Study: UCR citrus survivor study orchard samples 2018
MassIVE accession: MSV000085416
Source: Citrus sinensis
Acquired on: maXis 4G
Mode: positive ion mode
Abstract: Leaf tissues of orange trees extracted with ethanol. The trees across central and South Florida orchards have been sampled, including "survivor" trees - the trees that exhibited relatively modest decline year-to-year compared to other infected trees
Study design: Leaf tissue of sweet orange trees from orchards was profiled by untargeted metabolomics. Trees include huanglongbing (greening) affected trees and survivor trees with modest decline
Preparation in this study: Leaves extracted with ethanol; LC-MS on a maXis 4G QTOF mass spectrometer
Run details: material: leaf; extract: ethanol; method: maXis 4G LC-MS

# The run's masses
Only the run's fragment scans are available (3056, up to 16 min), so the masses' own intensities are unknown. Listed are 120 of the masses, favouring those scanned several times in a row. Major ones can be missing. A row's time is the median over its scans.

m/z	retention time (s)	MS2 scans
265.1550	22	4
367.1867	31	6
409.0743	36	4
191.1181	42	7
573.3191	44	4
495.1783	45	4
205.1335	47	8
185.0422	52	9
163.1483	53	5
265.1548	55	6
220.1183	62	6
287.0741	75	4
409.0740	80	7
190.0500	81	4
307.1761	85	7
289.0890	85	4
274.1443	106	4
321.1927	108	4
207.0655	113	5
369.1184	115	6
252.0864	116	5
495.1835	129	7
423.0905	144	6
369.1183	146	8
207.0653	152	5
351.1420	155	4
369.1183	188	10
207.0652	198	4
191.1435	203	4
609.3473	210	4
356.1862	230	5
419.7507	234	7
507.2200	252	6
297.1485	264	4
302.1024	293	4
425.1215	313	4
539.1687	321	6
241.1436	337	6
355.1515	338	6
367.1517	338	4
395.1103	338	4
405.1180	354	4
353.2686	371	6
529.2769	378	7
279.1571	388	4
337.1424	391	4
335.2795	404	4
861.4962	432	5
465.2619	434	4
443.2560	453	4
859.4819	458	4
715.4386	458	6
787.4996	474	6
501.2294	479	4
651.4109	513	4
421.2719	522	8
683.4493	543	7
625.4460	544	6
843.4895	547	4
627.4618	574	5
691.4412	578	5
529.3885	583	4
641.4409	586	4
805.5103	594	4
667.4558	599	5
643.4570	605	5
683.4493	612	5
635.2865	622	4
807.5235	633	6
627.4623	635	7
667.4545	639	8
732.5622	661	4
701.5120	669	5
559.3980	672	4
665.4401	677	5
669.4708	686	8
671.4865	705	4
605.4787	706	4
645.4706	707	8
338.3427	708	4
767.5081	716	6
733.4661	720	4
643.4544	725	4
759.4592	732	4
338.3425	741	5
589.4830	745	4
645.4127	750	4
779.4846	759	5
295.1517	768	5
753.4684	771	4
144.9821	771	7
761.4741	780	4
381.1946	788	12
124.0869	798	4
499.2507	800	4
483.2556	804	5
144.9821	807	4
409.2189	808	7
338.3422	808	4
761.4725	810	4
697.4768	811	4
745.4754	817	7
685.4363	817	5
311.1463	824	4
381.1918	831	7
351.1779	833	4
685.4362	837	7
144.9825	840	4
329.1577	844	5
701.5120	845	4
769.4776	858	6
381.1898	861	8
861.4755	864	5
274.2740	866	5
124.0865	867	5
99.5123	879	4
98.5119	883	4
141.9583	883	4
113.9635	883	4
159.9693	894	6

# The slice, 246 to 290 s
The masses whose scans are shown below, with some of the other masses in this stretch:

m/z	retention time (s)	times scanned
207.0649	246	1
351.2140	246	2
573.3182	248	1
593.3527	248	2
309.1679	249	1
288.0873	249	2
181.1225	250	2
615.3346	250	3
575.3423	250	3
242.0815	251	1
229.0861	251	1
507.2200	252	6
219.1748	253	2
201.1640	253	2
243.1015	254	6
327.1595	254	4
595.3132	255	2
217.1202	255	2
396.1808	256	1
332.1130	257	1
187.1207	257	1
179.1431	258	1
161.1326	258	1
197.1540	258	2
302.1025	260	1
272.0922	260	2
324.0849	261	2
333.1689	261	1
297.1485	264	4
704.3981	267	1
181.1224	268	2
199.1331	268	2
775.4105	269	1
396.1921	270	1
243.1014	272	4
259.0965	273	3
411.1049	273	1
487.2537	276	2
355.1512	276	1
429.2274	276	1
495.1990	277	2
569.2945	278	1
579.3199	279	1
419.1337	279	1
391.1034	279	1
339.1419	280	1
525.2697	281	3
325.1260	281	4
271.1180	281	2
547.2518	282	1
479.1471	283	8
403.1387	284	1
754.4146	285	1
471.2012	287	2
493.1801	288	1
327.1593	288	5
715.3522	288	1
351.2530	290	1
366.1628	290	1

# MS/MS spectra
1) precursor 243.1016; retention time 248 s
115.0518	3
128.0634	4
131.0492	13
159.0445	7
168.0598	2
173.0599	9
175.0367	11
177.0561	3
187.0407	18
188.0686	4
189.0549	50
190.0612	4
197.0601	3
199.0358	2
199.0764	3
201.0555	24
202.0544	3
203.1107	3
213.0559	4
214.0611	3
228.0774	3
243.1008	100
Composition C15H15O3+; not identified further. (p = 1.00). Class: Coumarins and derivatives.
Assigned peaks:
  m/z 243.1008 C15H15O3+ precursor
  m/z 201.0555 C12H9O3+
  m/z 199.0764 C13H11O2+
  m/z 197.0601 C13H9O2+
  m/z 189.0549 C11H9O3+
  m/z 173.0599 C11H9O2+
  m/z 159.0445 C10H7O2+
  m/z 131.0492 C9H7O+

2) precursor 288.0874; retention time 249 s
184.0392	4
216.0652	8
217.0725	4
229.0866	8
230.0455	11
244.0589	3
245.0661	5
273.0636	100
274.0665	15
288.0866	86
C15H14NO5+; most likely C15H13NO5 as [M+H]+. No structure assigned. (p = 0.99).
Assigned peaks:
  m/z 288.0866 C15H14NO5+ precursor
  m/z 273.0636 C14H11NO5+•
  m/z 230.0455 C12H8NO4+
  m/z 229.0866 C14H13O3+
  m/z 216.0652 C12H10NO3+

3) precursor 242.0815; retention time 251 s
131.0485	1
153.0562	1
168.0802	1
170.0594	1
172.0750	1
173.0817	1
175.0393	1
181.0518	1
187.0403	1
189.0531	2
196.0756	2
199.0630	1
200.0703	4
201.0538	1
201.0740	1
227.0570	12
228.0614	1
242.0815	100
Composition C14H12NO3+; not identified further. (p = 0.99).
Assigned peaks:
  m/z 242.0815 C14H12NO3+ precursor
  m/z 227.0570 C13H9NO3+•
  m/z 201.0538 C12H9O3+
  m/z 200.0703 C12H10NO2+
  m/z 199.0630 C12H9NO2+•
  m/z 196.0756 C13H10NO+
  m/z 175.0393 C10H7O3+
  m/z 172.0750 C11H10NO+
  m/z 170.0594 C11H8NO+
  m/z 168.0802 C12H10N+
  m/z 131.0485 C9H7O+

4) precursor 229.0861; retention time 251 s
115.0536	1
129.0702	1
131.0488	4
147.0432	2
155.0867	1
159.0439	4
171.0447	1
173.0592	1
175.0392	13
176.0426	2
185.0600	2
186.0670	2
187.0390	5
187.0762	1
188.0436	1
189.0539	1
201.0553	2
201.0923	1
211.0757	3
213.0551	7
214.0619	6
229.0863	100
Composition C14H13O3+; not identified further. (p = 1.00). Class: Coumarins and derivatives.
Assigned peaks:
  m/z 229.0863 C14H13O3+ precursor
  m/z 214.0619 C13H10O3+•
  m/z 213.0551 C13H9O3+
  m/z 211.0757 C14H11O2+
  m/z 201.0553 C12H9O3+
  m/z 189.0539 C11H9O3+
  m/z 187.0762 C12H11O2+
  m/z 187.0390 C11H7O3+
  m/z 186.0670 C12H10O2+•
  m/z 185.0600 C12H9O2+
  m/z 175.0392 C10H7O3+
  m/z 173.0592 C11H9O2+
  m/z 171.0447 C11H7O2+
  m/z 159.0439 C10H7O2+
  m/z 147.0432 C9H7O2+
  m/z 131.0488 C9H7O+
  m/z 129.0702 C10H9+
  m/z 115.0536 C9H7+

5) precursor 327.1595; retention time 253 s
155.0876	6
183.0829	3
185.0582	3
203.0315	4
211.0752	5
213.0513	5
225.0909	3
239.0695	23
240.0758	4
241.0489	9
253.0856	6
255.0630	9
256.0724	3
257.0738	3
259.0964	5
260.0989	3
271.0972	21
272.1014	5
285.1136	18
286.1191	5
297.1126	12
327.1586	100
C20H23O4+; most likely C20H22O4 as [M+H]+. No structure assigned. (p = 0.97).
Assigned peaks:
  m/z 327.1586 C20H23O4+ precursor
  m/z 297.1126 C18H17O4+
  m/z 285.1136 C17H17O4+
  m/z 271.0972 C16H15O4+
  m/z 259.0964 C15H15O4+
  m/z 256.0724 C15H12O4+•
  m/z 253.0856 C16H13O3+
  m/z 241.0489 C14H9O4+
  m/z 239.0695 C15H11O3+
  m/z 225.0909 C15H13O2+
  m/z 211.0752 C14H11O2+
Ranked candidates for C20H22O4 [M+H]+:
  Dentatin, C=CC(C)(C)c1c2c(c(OC)c3ccc(=O)oc13)C=CC(C)(C)O2 29%
  C=CC(C)(C)c1c(OC)c2c(c3ccc(=O)oc13)OC(C)(C)C=C2 17%
  none of these 54%

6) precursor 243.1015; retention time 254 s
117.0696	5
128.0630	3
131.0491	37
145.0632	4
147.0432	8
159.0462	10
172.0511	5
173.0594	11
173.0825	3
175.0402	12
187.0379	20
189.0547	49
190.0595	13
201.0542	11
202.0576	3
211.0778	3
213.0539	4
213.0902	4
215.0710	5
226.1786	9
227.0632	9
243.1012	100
Composition C15H15O3+; not identified further. (p = 1.00). Class: Coumarins and derivatives.
Assigned peaks:
  m/z 243.1012 C15H15O3+ precursor
  m/z 215.0710 C13H11O3+
  m/z 213.0902 C14H13O2+
  m/z 213.0539 C13H9O3+
  m/z 201.0542 C12H9O3+
  m/z 189.0547 C11H9O3+
  m/z 187.0379 C11H7O3+
  m/z 173.0594 C11H9O2+
  m/z 172.0511 C11H8O2+•
  m/z 147.0432 C9H7O2+
  m/z 131.0491 C9H7O+
  m/z 117.0696 C9H9+

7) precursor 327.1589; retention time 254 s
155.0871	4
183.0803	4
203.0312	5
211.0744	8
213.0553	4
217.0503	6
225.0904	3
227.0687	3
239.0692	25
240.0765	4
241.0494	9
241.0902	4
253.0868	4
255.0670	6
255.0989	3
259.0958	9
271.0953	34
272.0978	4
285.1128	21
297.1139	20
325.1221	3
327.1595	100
C20H23O4+; most likely C20H22O4 as [M+H]+. No structure assigned. (p = 0.97).
Assigned peaks:
  m/z 327.1595 C20H23O4+ precursor
  m/z 285.1128 C17H17O4+
  m/z 271.0953 C16H15O4+
  m/z 259.0958 C15H15O4+
  m/z 253.0868 C16H13O3+
  m/z 241.0494 C14H9O4+
  m/z 239.0692 C15H11O3+
  m/z 225.0904 C15H13O2+
  m/z 217.0503 C12H9O4+
  m/z 213.0553 C13H9O3+
  m/z 211.0744 C14H11O2+
  m/z 183.0803 C13H11O+
Ranked candidates for C20H22O4 [M+H]+:
  Dentatin, C=CC(C)(C)c1c2c(c(OC)c3ccc(=O)oc13)C=CC(C)(C)O2 29%
  C=CC(C)(C)c1c(OC)c2c(c3ccc(=O)oc13)OC(C)(C)C=C2 17%
  none of these 54%

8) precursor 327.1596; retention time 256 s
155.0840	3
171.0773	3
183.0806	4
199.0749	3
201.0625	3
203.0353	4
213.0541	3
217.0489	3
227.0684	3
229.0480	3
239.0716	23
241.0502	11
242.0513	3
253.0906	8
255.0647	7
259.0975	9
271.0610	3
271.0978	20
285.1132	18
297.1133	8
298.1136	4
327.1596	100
C20H23O4+; most likely C20H22O4 as [M+H]+. No structure assigned. (p = 0.95).
Assigned peaks:
  m/z 327.1596 C20H23O4+ precursor
  m/z 297.1133 C18H17O4+
  m/z 285.1132 C17H17O4+
  m/z 271.0978 C16H15O4+
  m/z 259.0975 C15H15O4+
  m/z 255.0647 C15H11O4+
  m/z 241.0502 C14H9O4+
  m/z 239.0716 C15H11O3+
  m/z 217.0489 C12H9O4+
  m/z 213.0541 C13H9O3+
  m/z 199.0749 C13H11O2+
  m/z 183.0806 C13H11O+
Ranked candidates for C20H22O4 [M+H]+:
  Dentatin, C=CC(C)(C)c1c2c(c(OC)c3ccc(=O)oc13)C=CC(C)(C)O2 29%
  C=CC(C)(C)c1c(OC)c2c(c3ccc(=O)oc13)OC(C)(C)C=C2 17%
  none of these 54%

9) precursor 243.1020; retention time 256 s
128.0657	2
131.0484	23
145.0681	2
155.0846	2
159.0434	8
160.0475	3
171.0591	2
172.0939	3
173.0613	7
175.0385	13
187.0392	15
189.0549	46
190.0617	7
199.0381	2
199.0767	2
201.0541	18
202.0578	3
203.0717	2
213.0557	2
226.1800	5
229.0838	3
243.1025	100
Composition C15H15O3+; not identified further. (p = 1.00). Class: Coumarins and derivatives.
Assigned peaks:
  m/z 243.1025 C15H15O3+ precursor
  m/z 213.0557 C13H9O3+
  m/z 201.0541 C12H9O3+
  m/z 199.0381 C12H7O3+
  m/z 190.0617 C11H10O3+•
  m/z 189.0549 C11H9O3+
  m/z 187.0392 C11H7O3+
  m/z 175.0385 C10H7O3+
  m/z 159.0434 C10H7O2+
  m/z 155.0846 C12H11+
  m/z 131.0484 C9H7O+

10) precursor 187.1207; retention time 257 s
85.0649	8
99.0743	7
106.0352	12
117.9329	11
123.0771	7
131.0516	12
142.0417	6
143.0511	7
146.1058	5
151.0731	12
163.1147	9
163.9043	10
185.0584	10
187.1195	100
Composition C10H16N2Na+; not identified further. This ion alone may not settle the call.

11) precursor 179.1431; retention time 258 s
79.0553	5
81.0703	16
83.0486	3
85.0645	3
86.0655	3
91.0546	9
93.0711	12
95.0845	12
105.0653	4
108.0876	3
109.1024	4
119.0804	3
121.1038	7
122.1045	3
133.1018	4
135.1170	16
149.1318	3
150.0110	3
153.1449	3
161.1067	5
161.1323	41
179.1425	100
Composition C12H19O+; not identified further. (p = 0.99).
Assigned peaks:
  m/z 179.1425 C12H19O+ precursor
  m/z 161.1323 C12H17+
  m/z 149.1318 C11H17+
  m/z 135.1170 C10H15+
  m/z 133.1018 C10H13+
  m/z 95.0845 C7H11+
  m/z 91.0546 C7H7+
  m/z 85.0645 C5H9O+
  m/z 83.0486 C5H7O+
  m/z 81.0703 C6H9+
Ranked candidates for C12H18O [M+H]+:
  2-(cyclohexen-1-yl)cyclohexan-1-one, O=C1CCCCC1C1=CCCCC1 10%
  3-(4-prop-1-en-2-ylcyclohexen-1-yl)propanal, C=C(C)C1CC=C(CCC=O)CC1 6%
  4,10-dimethyl-11-oxatricyclo[6.2.1.01,5]undec-4-ene, CC1=C2CCC3CC(C)C2(CC1)O3 3%
  none of these 81%

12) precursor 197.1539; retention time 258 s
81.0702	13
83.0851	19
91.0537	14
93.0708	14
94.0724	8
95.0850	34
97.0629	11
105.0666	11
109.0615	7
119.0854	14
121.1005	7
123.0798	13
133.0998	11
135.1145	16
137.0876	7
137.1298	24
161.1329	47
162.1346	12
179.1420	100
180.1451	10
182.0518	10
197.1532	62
Composition C12H21O2+; not identified further. (p = 1.00).
Assigned peaks:
  m/z 197.1532 C12H21O2+ precursor
  m/z 179.1420 C12H19O+
  m/z 161.1329 C12H17+
  m/z 123.0798 C8H11O+
  m/z 121.1005 C9H13+
  m/z 119.0854 C9H11+
  m/z 95.0850 C7H11+
  m/z 91.0537 C7H7+
  m/z 83.0851 C6H11+
  m/z 81.0702 C6H9+

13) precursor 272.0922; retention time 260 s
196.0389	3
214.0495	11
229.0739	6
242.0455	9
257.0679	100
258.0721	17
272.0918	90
C15H14NO4+; most likely C15H13NO4 as [M+H]+. No structure assigned. (p = 1.00).
Assigned peaks:
  m/z 272.0918 C15H14NO4+ precursor
  m/z 257.0679 C14H11NO4+•
  m/z 242.0455 C13H8NO4+
  m/z 214.0495 C12H8NO3+

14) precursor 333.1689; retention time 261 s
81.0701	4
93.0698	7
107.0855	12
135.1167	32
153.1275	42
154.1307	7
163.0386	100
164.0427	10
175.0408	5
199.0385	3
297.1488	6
[M+H]+ of C19H24O5; best candidate, uncertain: Marmin, CC(=CCOc1ccc2ccc(=O)oc2c1)CCC(O)C(C)(C)O. (p = 0.54).
Assigned peaks:
  m/z 297.1488 C19H21O3+
  m/z 163.0386 C9H7O3+
  m/z 153.1275 C10H17O+
  m/z 135.1167 C10H15+
  m/z 107.0855 C8H11+
  m/z 93.0698 C7H9+
  m/z 81.0701 C6H9+
Ranked candidates for C19H24O5 [M+H]+:
  Marmin, CC(=CCOc1ccc2ccc(=O)oc2c1)CCC(O)C(C)(C)O 54%
  none of these 46%

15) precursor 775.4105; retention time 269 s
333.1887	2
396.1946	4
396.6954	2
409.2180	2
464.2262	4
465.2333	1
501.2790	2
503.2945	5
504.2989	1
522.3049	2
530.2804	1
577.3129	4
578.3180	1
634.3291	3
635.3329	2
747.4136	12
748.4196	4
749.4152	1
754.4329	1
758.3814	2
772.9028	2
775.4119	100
Tentative composition C38H56N8NaO8+. (p = 0.51).
Assigned peaks:
  m/z 758.3814 C38H53N7NaO8+
  m/z 747.4136 C37H56N8NaO7+
  m/z 634.3291 C31H45N7NaO6+

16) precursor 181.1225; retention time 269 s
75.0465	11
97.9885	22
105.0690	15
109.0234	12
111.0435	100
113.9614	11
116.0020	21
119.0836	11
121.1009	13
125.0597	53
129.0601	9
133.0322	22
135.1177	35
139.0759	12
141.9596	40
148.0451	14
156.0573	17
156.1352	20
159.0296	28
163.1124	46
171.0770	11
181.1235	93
C11H17O2+; most likely C11H16O2 as [M+H]+. No structure assigned. (p = 0.90).
Assigned peaks:
  m/z 181.1235 C11H17O2+ precursor
  m/z 163.1124 C11H15O+
  m/z 139.0759 C8H11O2+
  m/z 135.1177 C10H15+
  m/z 125.0597 C7H9O2+
  m/z 121.1009 C9H13+
  m/z 111.0435 C6H7O2+
  m/z 105.0690 C8H9+
Ranked candidates for C11H16O2 [M+H]+:
  Dihydroactinidiolide, CC1(C)CCCC2(C)OC(=O)C=C12 26%
  7,9-dimethyl-1-oxaspiro[4.5]dec-2-en-4-one, CC1CC(C)CC2(C1)OC=CC2=O 8%
  4,4,5-trimethyl-2,3,5,6-tetrahydrocyclopenta[b]pyran-7-one, CC1CC(=O)C2=C1C(C)(C)CCO2 6%
  none of these 60%

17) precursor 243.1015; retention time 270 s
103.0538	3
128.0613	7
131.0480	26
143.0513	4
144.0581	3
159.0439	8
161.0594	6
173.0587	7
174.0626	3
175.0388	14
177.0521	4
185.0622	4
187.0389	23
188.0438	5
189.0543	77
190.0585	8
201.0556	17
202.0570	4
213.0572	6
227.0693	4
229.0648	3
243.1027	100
Composition C15H15O3+; not identified further. (p = 1.00).
Assigned peaks:
  m/z 243.1027 C15H15O3+ precursor
  m/z 227.0693 C14H11O3+
  m/z 201.0556 C12H9O3+
  m/z 189.0543 C11H9O3+
  m/z 187.0389 C11H7O3+
  m/z 175.0388 C10H7O3+
  m/z 173.0587 C11H9O2+
  m/z 161.0594 C10H9O2+
  m/z 159.0439 C10H7O2+

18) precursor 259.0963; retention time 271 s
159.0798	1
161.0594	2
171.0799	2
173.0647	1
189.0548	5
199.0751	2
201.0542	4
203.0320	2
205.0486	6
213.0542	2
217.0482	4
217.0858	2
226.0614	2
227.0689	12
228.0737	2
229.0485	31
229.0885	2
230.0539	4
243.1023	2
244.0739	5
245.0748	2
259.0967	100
C15H15O4+; most likely C15H14O4 as [M+H]+. No structure assigned. (p = 0.90). Class: Coumarins and derivatives.
Assigned peaks:
  m/z 259.0967 C15H15O4+ precursor
  m/z 244.0739 C14H12O4+•
  m/z 229.0485 C13H9O4+
  m/z 227.0689 C14H11O3+
  m/z 217.0858 C13H13O3+
  m/z 217.0482 C12H9O4+
  m/z 213.0542 C13H9O3+
  m/z 205.0486 C11H9O4+
  m/z 201.0542 C12H9O3+
  m/z 199.0751 C13H11O2+
  m/z 189.0548 C11H9O3+
  m/z 171.0799 C12H11O+
  m/z 161.0594 C10H9O2+
  m/z 159.0798 C11H11O+
Ranked candidates for C15H14O4 [M+H]+:
  Xanthoxyletin, COc1c2c(cc3oc(=O)ccc13)OC(C)(C)C=C2 24%
  5-Methoxyseselin, COc1cc2c(c3oc(=O)ccc13)C=CC(C)(C)O2 7%
  none of these 69%

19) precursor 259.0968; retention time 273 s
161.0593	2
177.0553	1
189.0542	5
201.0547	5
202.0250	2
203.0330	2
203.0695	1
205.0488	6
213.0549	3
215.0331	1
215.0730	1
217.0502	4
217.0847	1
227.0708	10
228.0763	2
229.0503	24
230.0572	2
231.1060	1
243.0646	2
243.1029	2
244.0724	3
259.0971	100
Composition C15H15O4+; not identified further. (p = 1.00). Class: Coumarins and derivatives.
Assigned peaks:
  m/z 259.0971 C15H15O4+ precursor
  m/z 244.0724 C14H12O4+•
  m/z 243.0646 C14H11O4+
  m/z 229.0503 C13H9O4+
  m/z 227.0708 C14H11O3+
  m/z 217.0847 C13H13O3+
  m/z 217.0502 C12H9O4+
  m/z 215.0331 C12H7O4+
  m/z 213.0549 C13H9O3+
  m/z 205.0488 C11H9O4+
  m/z 203.0695 C12H11O3+
  m/z 203.0330 C11H7O4+
  m/z 201.0547 C12H9O3+
  m/z 189.0542 C11H9O3+
  m/z 177.0553 C10H9O3+
  m/z 161.0593 C10H9O2+

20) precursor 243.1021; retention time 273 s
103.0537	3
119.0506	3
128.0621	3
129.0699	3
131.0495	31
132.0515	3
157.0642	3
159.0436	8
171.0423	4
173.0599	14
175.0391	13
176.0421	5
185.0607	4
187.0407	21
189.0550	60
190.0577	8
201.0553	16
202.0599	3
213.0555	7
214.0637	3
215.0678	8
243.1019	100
Composition C15H15O3+; not identified further. (p = 1.00). Class: Coumarins and derivatives.
Assigned peaks:
  m/z 243.1019 C15H15O3+ precursor
  m/z 213.0555 C13H9O3+
  m/z 201.0553 C12H9O3+
  m/z 189.0550 C11H9O3+
  m/z 185.0607 C12H9O2+
  m/z 175.0391 C10H7O3+
  m/z 173.0599 C11H9O2+
  m/z 159.0436 C10H7O2+
  m/z 157.0642 C11H9O+
  m/z 131.0495 C9H7O+
  m/z 129.0699 C10H9+
  m/z 103.0537 C8H7+

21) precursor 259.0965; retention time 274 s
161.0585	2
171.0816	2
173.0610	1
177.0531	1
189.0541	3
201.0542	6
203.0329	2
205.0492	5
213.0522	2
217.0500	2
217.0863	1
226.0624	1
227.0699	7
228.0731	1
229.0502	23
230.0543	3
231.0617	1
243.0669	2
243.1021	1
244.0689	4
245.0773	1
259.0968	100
Composition C15H15O4+; not identified further. (p = 1.00). Class: Coumarins and derivatives.
Assigned peaks:
  m/z 259.0968 C15H15O4+ precursor
  m/z 229.0502 C13H9O4+
  m/z 227.0699 C14H11O3+
  m/z 217.0863 C13H13O3+
  m/z 217.0500 C12H9O4+
  m/z 205.0492 C11H9O4+
  m/z 203.0329 C11H7O4+
  m/z 201.0542 C12H9O3+
  m/z 189.0541 C11H9O3+

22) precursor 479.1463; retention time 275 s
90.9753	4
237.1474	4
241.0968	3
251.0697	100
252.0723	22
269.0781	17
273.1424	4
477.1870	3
Composition C28H24NaO6+; not identified further. (p = 0.92).
Assigned peaks:
  m/z 269.0781 C14H14NaO4+
  m/z 251.0697 C16H11O3+

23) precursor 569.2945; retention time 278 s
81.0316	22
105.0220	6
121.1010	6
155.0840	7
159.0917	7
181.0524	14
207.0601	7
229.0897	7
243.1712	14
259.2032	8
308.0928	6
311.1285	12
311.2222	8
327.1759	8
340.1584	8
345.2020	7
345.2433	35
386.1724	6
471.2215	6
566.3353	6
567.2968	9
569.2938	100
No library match. No formula scored well. Low-mass fragments fit 159.0917 C10H11N2+, 121.1010 C9H13+. Often a marker: 159.0917 (tryptophan immonium); isomers are possible.

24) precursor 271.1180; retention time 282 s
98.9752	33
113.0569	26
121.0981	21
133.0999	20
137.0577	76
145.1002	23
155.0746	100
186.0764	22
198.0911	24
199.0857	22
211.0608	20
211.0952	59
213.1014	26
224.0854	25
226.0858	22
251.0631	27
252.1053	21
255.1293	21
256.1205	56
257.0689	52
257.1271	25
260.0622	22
Composition C13H19O6+; not identified further. This scan alone may not settle the call. Much of the strong signal is not assigned to this ion.

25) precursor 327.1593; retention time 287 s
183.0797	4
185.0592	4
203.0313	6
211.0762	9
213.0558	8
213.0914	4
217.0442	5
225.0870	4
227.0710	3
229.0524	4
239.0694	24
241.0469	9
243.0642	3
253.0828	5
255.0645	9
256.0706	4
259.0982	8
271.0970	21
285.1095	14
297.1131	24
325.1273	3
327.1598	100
C20H23O4+; most likely C20H22O4 as [M+H]+. No structure assigned. (p = 0.96).
Assigned peaks:
  m/z 327.1598 C20H23O4+ precursor
  m/z 297.1131 C18H17O4+
  m/z 271.0970 C16H15O4+
  m/z 255.0645 C15H11O4+
  m/z 243.0642 C14H11O4+
  m/z 239.0694 C15H11O3+
  m/z 227.0710 C14H11O3+
  m/z 213.0914 C14H13O2+
  m/z 211.0762 C14H11O2+
  m/z 185.0592 C12H9O2+
  m/z 183.0797 C13H11O+
Ranked candidates for C20H22O4 [M+H]+:
  Dentatin, C=CC(C)(C)c1c2c(c(OC)c3ccc(=O)oc13)C=CC(C)(C)O2 29%
  C=CC(C)(C)c1c(OC)c2c(c3ccc(=O)oc13)OC(C)(C)C=C2 17%
  none of these 54%

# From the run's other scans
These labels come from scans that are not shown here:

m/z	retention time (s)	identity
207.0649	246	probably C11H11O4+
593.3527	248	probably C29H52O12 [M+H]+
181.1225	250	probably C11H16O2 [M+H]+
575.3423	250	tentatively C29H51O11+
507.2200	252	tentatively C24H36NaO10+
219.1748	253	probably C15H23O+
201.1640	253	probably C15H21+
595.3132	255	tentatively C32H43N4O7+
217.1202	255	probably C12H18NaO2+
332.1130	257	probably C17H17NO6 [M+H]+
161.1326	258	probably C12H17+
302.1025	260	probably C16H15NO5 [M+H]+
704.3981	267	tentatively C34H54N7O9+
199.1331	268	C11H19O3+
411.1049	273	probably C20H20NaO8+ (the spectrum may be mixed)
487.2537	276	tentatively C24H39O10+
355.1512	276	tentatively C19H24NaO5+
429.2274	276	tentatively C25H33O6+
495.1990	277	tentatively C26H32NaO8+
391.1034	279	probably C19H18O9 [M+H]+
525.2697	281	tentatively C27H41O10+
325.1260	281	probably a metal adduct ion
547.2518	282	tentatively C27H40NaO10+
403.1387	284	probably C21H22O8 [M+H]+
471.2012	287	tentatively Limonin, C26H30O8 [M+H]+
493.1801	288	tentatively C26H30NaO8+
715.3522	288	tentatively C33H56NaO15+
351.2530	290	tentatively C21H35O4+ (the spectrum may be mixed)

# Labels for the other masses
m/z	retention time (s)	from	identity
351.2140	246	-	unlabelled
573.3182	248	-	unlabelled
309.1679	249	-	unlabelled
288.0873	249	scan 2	probably C15H13NO5 [M+H]+
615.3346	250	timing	probably [M+Na]+ of the molecule that gives 593.3527 (C29H52O12)
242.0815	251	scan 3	C14H12NO3+
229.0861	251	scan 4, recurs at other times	C14H13O3+ (perhaps background, or a peak's tail)
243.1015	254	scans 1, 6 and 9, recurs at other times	C15H15O3+ (perhaps background, or a peak's tail)
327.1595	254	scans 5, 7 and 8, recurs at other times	probably C20H22O4 [M+H]+ (perhaps background, or a peak's tail)
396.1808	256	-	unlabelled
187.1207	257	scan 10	probably C10H16N2Na+
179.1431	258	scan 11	C12H19O+
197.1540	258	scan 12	C12H21O2+
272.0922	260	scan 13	probably C15H13NO4 [M+H]+
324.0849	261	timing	probably [M+Na]+ of the molecule that gives 302.1025 (C16H15NO5)
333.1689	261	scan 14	tentatively Marmin, C19H24O5 [M+H]+
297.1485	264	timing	probably [M+H-2H2O]+ of the molecule that gives 333.1689 (tentatively Marmin)
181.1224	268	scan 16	probably C11H16O2 [M+H]+
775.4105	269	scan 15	tentatively C38H56N8NaO8+
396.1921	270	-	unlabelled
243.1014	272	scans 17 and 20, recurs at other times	C15H15O3+ (perhaps background, or a peak's tail)
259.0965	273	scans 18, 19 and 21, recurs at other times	probably C15H14O4 [M+H]+ (perhaps background, or a peak's tail)
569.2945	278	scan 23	unlabelled
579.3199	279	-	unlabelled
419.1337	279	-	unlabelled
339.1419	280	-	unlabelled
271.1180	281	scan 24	probably C13H19O6+ (the spectrum may be mixed)
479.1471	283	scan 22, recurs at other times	C28H24NaO6+ (perhaps background, or a peak's tail)
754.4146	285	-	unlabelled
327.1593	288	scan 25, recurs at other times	probably C20H22O4 [M+H]+ (perhaps background, or a peak's tail)
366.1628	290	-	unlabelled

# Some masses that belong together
- At 248 s, 2 masses probably come from one molecule, C29H52O12: 593.3527 [M+H]+ and 615.3346 [M+Na]+.
- At 260 s, 2 masses probably come from one molecule, C16H15NO5: 302.1025 [M+H]+ and 324.0849 [M+Na]+.
- At 261 s, 2 masses probably come from one molecule, tentatively Marmin (C19H24O5): 333.1689 [M+H]+ and 297.1485 [M+H-2H2O]+.